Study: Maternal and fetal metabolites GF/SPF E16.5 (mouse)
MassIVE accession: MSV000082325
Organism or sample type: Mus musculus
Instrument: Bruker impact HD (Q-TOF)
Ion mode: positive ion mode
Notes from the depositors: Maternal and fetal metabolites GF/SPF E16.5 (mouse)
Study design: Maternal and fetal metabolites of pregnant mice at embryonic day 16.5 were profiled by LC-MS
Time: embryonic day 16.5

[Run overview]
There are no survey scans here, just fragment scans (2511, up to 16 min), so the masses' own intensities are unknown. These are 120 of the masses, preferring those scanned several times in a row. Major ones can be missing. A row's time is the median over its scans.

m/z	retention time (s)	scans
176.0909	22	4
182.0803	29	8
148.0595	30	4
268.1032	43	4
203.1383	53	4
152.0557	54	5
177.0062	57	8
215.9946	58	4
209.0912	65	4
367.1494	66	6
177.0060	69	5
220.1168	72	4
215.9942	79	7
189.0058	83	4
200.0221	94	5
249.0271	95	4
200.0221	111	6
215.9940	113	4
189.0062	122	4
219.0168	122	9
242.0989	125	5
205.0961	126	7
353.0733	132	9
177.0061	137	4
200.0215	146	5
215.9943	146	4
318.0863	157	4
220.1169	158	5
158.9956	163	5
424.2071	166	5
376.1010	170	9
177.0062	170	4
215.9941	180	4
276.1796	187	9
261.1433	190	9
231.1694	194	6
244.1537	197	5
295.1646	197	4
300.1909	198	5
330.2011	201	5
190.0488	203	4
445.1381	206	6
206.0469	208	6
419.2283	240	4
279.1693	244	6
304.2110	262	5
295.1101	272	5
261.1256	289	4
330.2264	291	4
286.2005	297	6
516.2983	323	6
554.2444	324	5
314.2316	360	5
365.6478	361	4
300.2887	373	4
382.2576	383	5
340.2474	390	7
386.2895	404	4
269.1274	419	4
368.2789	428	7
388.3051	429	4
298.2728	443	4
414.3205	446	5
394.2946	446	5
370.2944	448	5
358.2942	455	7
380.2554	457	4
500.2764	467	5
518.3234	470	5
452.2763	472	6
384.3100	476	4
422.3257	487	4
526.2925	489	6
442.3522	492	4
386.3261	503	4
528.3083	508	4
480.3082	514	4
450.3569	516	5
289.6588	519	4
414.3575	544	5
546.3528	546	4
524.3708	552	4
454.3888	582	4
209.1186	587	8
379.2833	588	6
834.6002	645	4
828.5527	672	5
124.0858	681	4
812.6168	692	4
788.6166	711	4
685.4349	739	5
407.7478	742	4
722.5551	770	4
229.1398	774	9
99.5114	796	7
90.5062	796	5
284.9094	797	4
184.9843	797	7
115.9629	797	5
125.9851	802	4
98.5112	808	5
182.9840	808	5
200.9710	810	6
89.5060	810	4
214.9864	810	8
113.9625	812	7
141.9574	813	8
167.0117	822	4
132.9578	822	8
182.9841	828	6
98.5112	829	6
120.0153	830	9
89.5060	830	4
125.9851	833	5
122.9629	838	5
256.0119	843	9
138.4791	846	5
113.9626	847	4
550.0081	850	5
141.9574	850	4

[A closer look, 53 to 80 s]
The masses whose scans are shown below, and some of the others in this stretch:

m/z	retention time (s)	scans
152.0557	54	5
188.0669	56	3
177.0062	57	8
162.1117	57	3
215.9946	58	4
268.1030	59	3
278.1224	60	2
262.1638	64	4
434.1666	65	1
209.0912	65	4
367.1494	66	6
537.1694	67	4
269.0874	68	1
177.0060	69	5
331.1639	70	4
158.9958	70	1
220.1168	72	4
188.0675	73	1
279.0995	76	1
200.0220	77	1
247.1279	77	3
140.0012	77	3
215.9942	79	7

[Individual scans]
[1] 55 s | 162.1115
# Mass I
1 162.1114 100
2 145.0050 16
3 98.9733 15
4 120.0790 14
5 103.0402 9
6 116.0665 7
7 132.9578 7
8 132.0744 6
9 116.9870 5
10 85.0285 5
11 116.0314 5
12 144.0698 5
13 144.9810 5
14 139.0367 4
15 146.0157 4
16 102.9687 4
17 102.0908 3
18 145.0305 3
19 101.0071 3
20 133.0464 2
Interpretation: Mass differences fit C2H4O2 to 102.0908.

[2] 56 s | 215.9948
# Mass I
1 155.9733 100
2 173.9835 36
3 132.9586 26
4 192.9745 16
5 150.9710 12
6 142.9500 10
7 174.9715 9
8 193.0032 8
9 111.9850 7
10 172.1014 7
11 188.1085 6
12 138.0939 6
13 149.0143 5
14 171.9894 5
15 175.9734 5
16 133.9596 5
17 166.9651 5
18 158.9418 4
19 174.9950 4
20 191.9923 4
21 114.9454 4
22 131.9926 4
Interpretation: Reads as inorganic or metal-containing ion.

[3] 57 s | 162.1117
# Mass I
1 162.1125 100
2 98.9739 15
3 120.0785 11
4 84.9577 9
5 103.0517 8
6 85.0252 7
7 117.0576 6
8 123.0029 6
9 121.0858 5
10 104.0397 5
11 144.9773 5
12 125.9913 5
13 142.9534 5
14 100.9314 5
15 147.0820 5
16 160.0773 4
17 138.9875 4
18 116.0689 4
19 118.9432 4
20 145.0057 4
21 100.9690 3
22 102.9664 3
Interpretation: Tentative composition C7H16NO3+. The call may need more than this one scan.

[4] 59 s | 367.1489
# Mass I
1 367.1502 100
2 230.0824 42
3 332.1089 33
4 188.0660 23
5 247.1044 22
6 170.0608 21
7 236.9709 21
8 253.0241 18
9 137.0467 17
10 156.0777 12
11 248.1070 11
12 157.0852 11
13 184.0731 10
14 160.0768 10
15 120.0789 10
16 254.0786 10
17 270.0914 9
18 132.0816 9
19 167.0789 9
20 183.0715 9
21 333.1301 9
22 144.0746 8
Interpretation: Mass differences fit H2O + NH3 to 332.1089. Small ions: 144.0746 C5H10N3O2+.

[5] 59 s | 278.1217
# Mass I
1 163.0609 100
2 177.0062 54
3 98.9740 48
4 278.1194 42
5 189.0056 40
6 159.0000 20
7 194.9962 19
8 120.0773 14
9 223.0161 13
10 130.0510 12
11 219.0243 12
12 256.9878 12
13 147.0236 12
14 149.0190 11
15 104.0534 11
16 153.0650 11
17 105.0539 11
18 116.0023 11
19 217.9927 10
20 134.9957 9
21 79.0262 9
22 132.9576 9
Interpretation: Tentative composition C12H16N5O3+. This scan alone may not settle the call. Much of the strong signal is not assigned to this ion.

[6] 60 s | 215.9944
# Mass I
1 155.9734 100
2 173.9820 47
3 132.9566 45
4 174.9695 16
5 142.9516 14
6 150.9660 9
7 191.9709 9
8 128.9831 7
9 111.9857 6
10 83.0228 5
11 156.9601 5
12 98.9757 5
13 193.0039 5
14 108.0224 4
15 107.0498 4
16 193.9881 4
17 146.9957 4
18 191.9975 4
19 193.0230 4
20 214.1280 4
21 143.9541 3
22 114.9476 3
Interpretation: Reads as inorganic or metal-containing ion.

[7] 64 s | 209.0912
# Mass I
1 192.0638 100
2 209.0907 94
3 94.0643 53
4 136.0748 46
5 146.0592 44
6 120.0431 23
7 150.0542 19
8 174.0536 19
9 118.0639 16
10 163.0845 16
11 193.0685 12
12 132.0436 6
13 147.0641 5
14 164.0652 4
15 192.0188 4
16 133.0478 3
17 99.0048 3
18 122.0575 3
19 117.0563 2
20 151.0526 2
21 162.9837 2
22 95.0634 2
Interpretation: [M+H]+, C10H12N2O3, Nc1ccccc1C(=O)CC(N)C(=O)O, Kynurenine [level 2].
Peak assignments:
- 94.0643 C6H8N+
- 118.0639 C8H8N+
- 120.0431 C7H6NO+
- 136.0748 C8H10NO+
- 146.0592 C9H8NO+
- 150.0542 C8H8NO2+
- 163.0845 C9H11N2O+
- 174.0536 C10H8NO2+
- 192.0638 C10H10NO3+
- 209.0907 precursor

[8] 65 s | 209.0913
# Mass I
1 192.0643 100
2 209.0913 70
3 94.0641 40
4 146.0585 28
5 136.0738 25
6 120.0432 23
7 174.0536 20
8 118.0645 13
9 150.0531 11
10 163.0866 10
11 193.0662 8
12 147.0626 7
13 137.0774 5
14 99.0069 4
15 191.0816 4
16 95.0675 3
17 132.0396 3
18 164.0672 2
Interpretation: Kynurenine, C10H12N2O3, [M+H]+, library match (level 2). SMILES Nc1ccccc1C(=O)CC(N)C(=O)O. Class: Organooxygen compounds.
Peak assignments:
- 94.0641 C6H8N+
- 99.0069 C4H3O3+
- 118.0645 C8H8N+
- 120.0432 C7H6NO+
- 136.0738 C8H10NO+
- 146.0585 C9H8NO+
- 150.0531 C8H8NO2+
- 163.0866 C9H11N2O+
- 174.0536 C10H8NO2+
- 192.0643 C10H10NO3+
- 209.0913 precursor

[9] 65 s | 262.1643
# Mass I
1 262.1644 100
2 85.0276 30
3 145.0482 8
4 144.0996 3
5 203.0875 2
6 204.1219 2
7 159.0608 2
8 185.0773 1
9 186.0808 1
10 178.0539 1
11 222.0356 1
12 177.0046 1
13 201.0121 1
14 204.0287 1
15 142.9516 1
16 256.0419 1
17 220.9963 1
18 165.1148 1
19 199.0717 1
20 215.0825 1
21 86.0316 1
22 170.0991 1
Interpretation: acylcarnitine; CAR 5:0;O; C12H23NO5; [M+H]+.
Peak assignments:
- 85.0276 C4H5O2+
- 144.0996 C7H14NO2+
- 145.0482 C6H9O4+
- 204.1219 C9H18NO4+
- 262.1644 precursor

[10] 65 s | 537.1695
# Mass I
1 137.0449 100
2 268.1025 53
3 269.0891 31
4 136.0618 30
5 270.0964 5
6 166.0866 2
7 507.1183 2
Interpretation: The ion is C20H25N8O10+. Class: Purine nucleosides.
Peak assignments:
- 136.0618 C5H6N5+

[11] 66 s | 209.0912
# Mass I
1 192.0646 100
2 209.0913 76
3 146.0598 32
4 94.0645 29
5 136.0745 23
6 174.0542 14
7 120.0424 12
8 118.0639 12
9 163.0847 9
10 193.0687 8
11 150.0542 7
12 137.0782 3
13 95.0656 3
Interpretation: [M+H]+ of Kynurenine (C10H12N2O3); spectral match. Nc1ccccc1C(=O)CC(N)C(=O)O.
Peak assignments:
- 94.0645 C6H8N+
- 120.0424 C7H6NO+
- 136.0745 C8H10NO+
- 146.0598 C9H8NO+
- 150.0542 C8H8NO2+
- 163.0847 C9H11N2O+
- 174.0542 C10H8NO2+
- 192.0646 C10H10NO3+
- 209.0913 precursor

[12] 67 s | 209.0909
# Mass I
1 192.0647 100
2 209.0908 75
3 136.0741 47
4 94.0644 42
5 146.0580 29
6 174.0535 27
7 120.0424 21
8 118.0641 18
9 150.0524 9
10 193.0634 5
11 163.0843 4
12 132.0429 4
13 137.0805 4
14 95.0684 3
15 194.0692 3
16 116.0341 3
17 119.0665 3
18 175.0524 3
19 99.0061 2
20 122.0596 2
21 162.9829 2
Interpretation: [M+H]+ of Kynurenine (C10H12N2O3); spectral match. Nc1ccccc1C(=O)CC(N)C(=O)O.
Peak assignments:
- 94.0644 C6H8N+
- 99.0061 C4H3O3+
- 116.0341 C4H6NO3+
- 118.0641 C8H8N+
- 120.0424 C7H6NO+
- 132.0429 C8H6NO+
- 136.0741 C8H10NO+
- 146.0580 C9H8NO+
- 163.0843 C9H11N2O+
- 174.0535 C10H8NO2+
- 192.0647 C10H10NO3+
- 209.0908 precursor

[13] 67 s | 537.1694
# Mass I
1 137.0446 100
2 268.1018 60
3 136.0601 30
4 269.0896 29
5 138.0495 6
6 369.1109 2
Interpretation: The ion is C20H25N8O10+.

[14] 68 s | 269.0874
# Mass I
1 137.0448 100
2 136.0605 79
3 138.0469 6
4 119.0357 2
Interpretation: Best structure, with high confidence: Inosine, O=c1nc[nH]c2c1ncn2C1OC(CO)C(O)C1O (C10H12N4O5, [M+H]+). Class: Purine nucleosides.
Peak assignments:
- 136.0605 C4H10NO4+
- 137.0448 C5H5N4O+
Chance of each structure for C10H12N4O5 [M+H]+:
- Inosine, O=c1nc[nH]c2c1ncn2C1OC(CO)C(O)C1O (91%)
- none of these (9%)

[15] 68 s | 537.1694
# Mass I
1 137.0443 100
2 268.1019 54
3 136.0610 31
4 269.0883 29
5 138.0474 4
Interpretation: Appears at about the same time as scan 14, and the two masses fit one molecule, C10H12N4O5, as [M+H]+ there and [2M+H]+ here. So this ion is probably C20H25N8O10+.

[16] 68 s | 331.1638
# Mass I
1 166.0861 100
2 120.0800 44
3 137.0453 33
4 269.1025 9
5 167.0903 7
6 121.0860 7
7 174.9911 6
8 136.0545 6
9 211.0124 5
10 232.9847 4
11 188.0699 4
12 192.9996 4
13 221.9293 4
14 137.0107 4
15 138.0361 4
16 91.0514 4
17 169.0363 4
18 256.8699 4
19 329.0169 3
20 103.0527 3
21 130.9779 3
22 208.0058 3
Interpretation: The ion is C18H23N2O4+. Class: Carboxylic acids and derivatives.
Peak assignments:
- 120.0800 C8H10N+
- 166.0861 C9H12NO2+
- 188.0699 C11H10NO2+

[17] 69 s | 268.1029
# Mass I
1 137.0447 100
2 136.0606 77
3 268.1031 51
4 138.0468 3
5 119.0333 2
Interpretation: Likely Adenosine, Nc1ncnc2c1ncn2C1OC(CO)C(O)C1O (C10H13N5O4, [M+H]+). Class: Purine nucleosides.
Peak assignments:
- 136.0606 C5H6N5+ protonated adenine
- 137.0447 C5H5N4O+
- 268.1031 precursor
Chance of each structure for C10H13N5O4 [M+H]+:
- Adenosine, Nc1ncnc2c1ncn2C1OC(CO)C(O)C1O (81%)
- none of these (19%)

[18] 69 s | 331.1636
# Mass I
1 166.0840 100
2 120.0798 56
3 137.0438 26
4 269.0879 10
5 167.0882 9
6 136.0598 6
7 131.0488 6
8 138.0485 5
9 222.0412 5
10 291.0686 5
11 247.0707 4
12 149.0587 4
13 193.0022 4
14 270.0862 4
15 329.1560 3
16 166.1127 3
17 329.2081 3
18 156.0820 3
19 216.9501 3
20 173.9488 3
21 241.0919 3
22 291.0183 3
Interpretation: The ion is C18H23N2O4+. Class: Carboxylic acids and derivatives.
Peak assignments:
- 120.0798 C8H10N+
- 131.0488 C9H7O+
- 136.0598 C4H10NO4+
- 166.0840 C9H12NO2+
- 269.0879 C15H13N2O3+

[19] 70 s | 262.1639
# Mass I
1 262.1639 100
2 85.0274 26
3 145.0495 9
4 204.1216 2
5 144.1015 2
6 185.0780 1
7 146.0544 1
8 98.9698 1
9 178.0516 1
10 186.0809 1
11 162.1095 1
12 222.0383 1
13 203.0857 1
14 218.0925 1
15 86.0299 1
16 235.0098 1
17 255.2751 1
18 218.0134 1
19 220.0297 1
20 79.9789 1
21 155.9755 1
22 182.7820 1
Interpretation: Lipid: CAR 5:0;O (C12H23NO5, [M+H]+). Only the carbons, unsaturation and extra oxygens of the chain are known.
Peak assignments:
- 85.0274 C4H5O2+
- 144.1015 C7H14NO2+
- 145.0495 C6H9O4+
- 185.0780 C9H13O4+
- 204.1216 C9H18NO4+
- 262.1639 precursor

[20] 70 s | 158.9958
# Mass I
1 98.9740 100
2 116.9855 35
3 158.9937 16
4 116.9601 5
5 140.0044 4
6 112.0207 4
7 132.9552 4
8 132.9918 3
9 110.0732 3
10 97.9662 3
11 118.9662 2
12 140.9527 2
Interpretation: Reads as inorganic or metal-containing ion.

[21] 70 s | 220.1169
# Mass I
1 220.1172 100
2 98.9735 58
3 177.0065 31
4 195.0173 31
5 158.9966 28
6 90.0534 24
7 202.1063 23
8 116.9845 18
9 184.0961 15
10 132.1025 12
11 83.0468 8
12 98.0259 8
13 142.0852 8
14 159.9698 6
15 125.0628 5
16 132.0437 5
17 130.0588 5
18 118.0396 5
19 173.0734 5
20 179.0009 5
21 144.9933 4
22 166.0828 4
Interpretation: The ion is C9H18NO5+.

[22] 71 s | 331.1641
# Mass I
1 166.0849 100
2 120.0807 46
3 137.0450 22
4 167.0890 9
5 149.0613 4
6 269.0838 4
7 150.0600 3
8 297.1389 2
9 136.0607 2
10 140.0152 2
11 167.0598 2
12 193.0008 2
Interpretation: The ion is C18H23N2O4+. Class: Carboxylic acids and derivatives.
Peak assignments:
- 120.0807 C8H10N+
- 166.0849 C9H12NO2+

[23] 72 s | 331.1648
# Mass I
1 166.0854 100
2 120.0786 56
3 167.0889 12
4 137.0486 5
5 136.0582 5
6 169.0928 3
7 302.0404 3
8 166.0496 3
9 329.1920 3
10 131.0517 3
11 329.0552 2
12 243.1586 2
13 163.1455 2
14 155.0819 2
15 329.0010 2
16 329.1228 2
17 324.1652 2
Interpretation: The ion is C18H23N2O4+. Class: Carboxylic acids and derivatives.
Peak assignments:
- 120.0786 C8H10N+
- 136.0582 C4H10NO4+
- 166.0854 C9H12NO2+

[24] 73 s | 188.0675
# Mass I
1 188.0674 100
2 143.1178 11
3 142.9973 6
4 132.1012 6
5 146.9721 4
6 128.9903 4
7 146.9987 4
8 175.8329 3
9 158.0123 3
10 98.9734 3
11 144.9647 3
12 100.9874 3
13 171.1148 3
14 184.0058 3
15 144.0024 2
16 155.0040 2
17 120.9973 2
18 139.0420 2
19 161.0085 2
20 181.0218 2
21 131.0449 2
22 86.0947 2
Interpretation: The ion is C9H11NNaO2+. This ion alone may not settle the call.

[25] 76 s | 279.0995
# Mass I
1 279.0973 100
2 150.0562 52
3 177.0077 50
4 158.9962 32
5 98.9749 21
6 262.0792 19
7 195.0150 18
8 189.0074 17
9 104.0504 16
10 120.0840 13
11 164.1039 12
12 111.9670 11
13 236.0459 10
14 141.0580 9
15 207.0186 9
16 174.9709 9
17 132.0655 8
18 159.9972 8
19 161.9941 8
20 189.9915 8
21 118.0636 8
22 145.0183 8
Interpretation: Mass differences fit C5H7NO3 to 150.0562. Ranked ion formulas (unconfirmed): C10H19N2O5S+, score 0.09.

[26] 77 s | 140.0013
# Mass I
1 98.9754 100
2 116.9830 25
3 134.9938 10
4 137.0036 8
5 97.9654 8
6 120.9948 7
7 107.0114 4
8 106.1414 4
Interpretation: Reads as inorganic or metal-containing ion.

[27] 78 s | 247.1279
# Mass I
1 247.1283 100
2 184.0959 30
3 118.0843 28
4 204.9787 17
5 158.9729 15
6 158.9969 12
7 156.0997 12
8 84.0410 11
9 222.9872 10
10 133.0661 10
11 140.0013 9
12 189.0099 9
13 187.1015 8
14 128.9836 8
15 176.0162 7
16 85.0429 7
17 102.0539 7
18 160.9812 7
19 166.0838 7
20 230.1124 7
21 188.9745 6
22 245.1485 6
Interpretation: Mass differences fit C5H7NO3 to 118.0843. Small ions: 118.0843 C5H12NO2+, 102.0539 C4H8NO2+.

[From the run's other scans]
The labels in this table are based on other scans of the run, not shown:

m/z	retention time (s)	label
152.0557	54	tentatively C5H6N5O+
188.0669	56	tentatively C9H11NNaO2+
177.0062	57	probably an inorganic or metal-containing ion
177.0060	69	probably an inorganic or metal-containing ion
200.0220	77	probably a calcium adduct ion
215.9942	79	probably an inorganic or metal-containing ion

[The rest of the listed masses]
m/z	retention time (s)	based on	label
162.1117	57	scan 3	tentatively C7H16NO3+
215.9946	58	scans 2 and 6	probably an inorganic or metal-containing ion
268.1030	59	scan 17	likely Adenosine, C10H13N5O4 [M+H]+
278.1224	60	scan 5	tentatively C12H16N5O3+ (the spectrum may be mixed)
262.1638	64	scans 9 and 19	CAR 5:0;O, C12H23NO5 [M+H]+
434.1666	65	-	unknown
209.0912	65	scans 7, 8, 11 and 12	putatively Kynurenine, C10H12N2O3 [M+H]+
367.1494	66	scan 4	unknown
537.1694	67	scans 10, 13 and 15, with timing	probably [2M+H]+ of the molecule that gives 269.0874 (Inosine)
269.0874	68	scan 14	Inosine, C10H12N4O5 [M+H]+
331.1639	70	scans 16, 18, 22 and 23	C18H23N2O4+
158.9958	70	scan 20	probably an inorganic or metal-containing ion
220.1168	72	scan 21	probably C9H18NO5+
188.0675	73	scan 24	probably C9H11NNaO2+
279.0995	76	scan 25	unknown
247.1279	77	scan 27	unknown
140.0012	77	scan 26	probably an inorganic or metal-containing ion

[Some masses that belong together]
- At 68 s, 2 masses probably come from one molecule, Inosine (C10H12N4O5): 269.0874 [M+H]+ and 537.1694 [2M+H]+.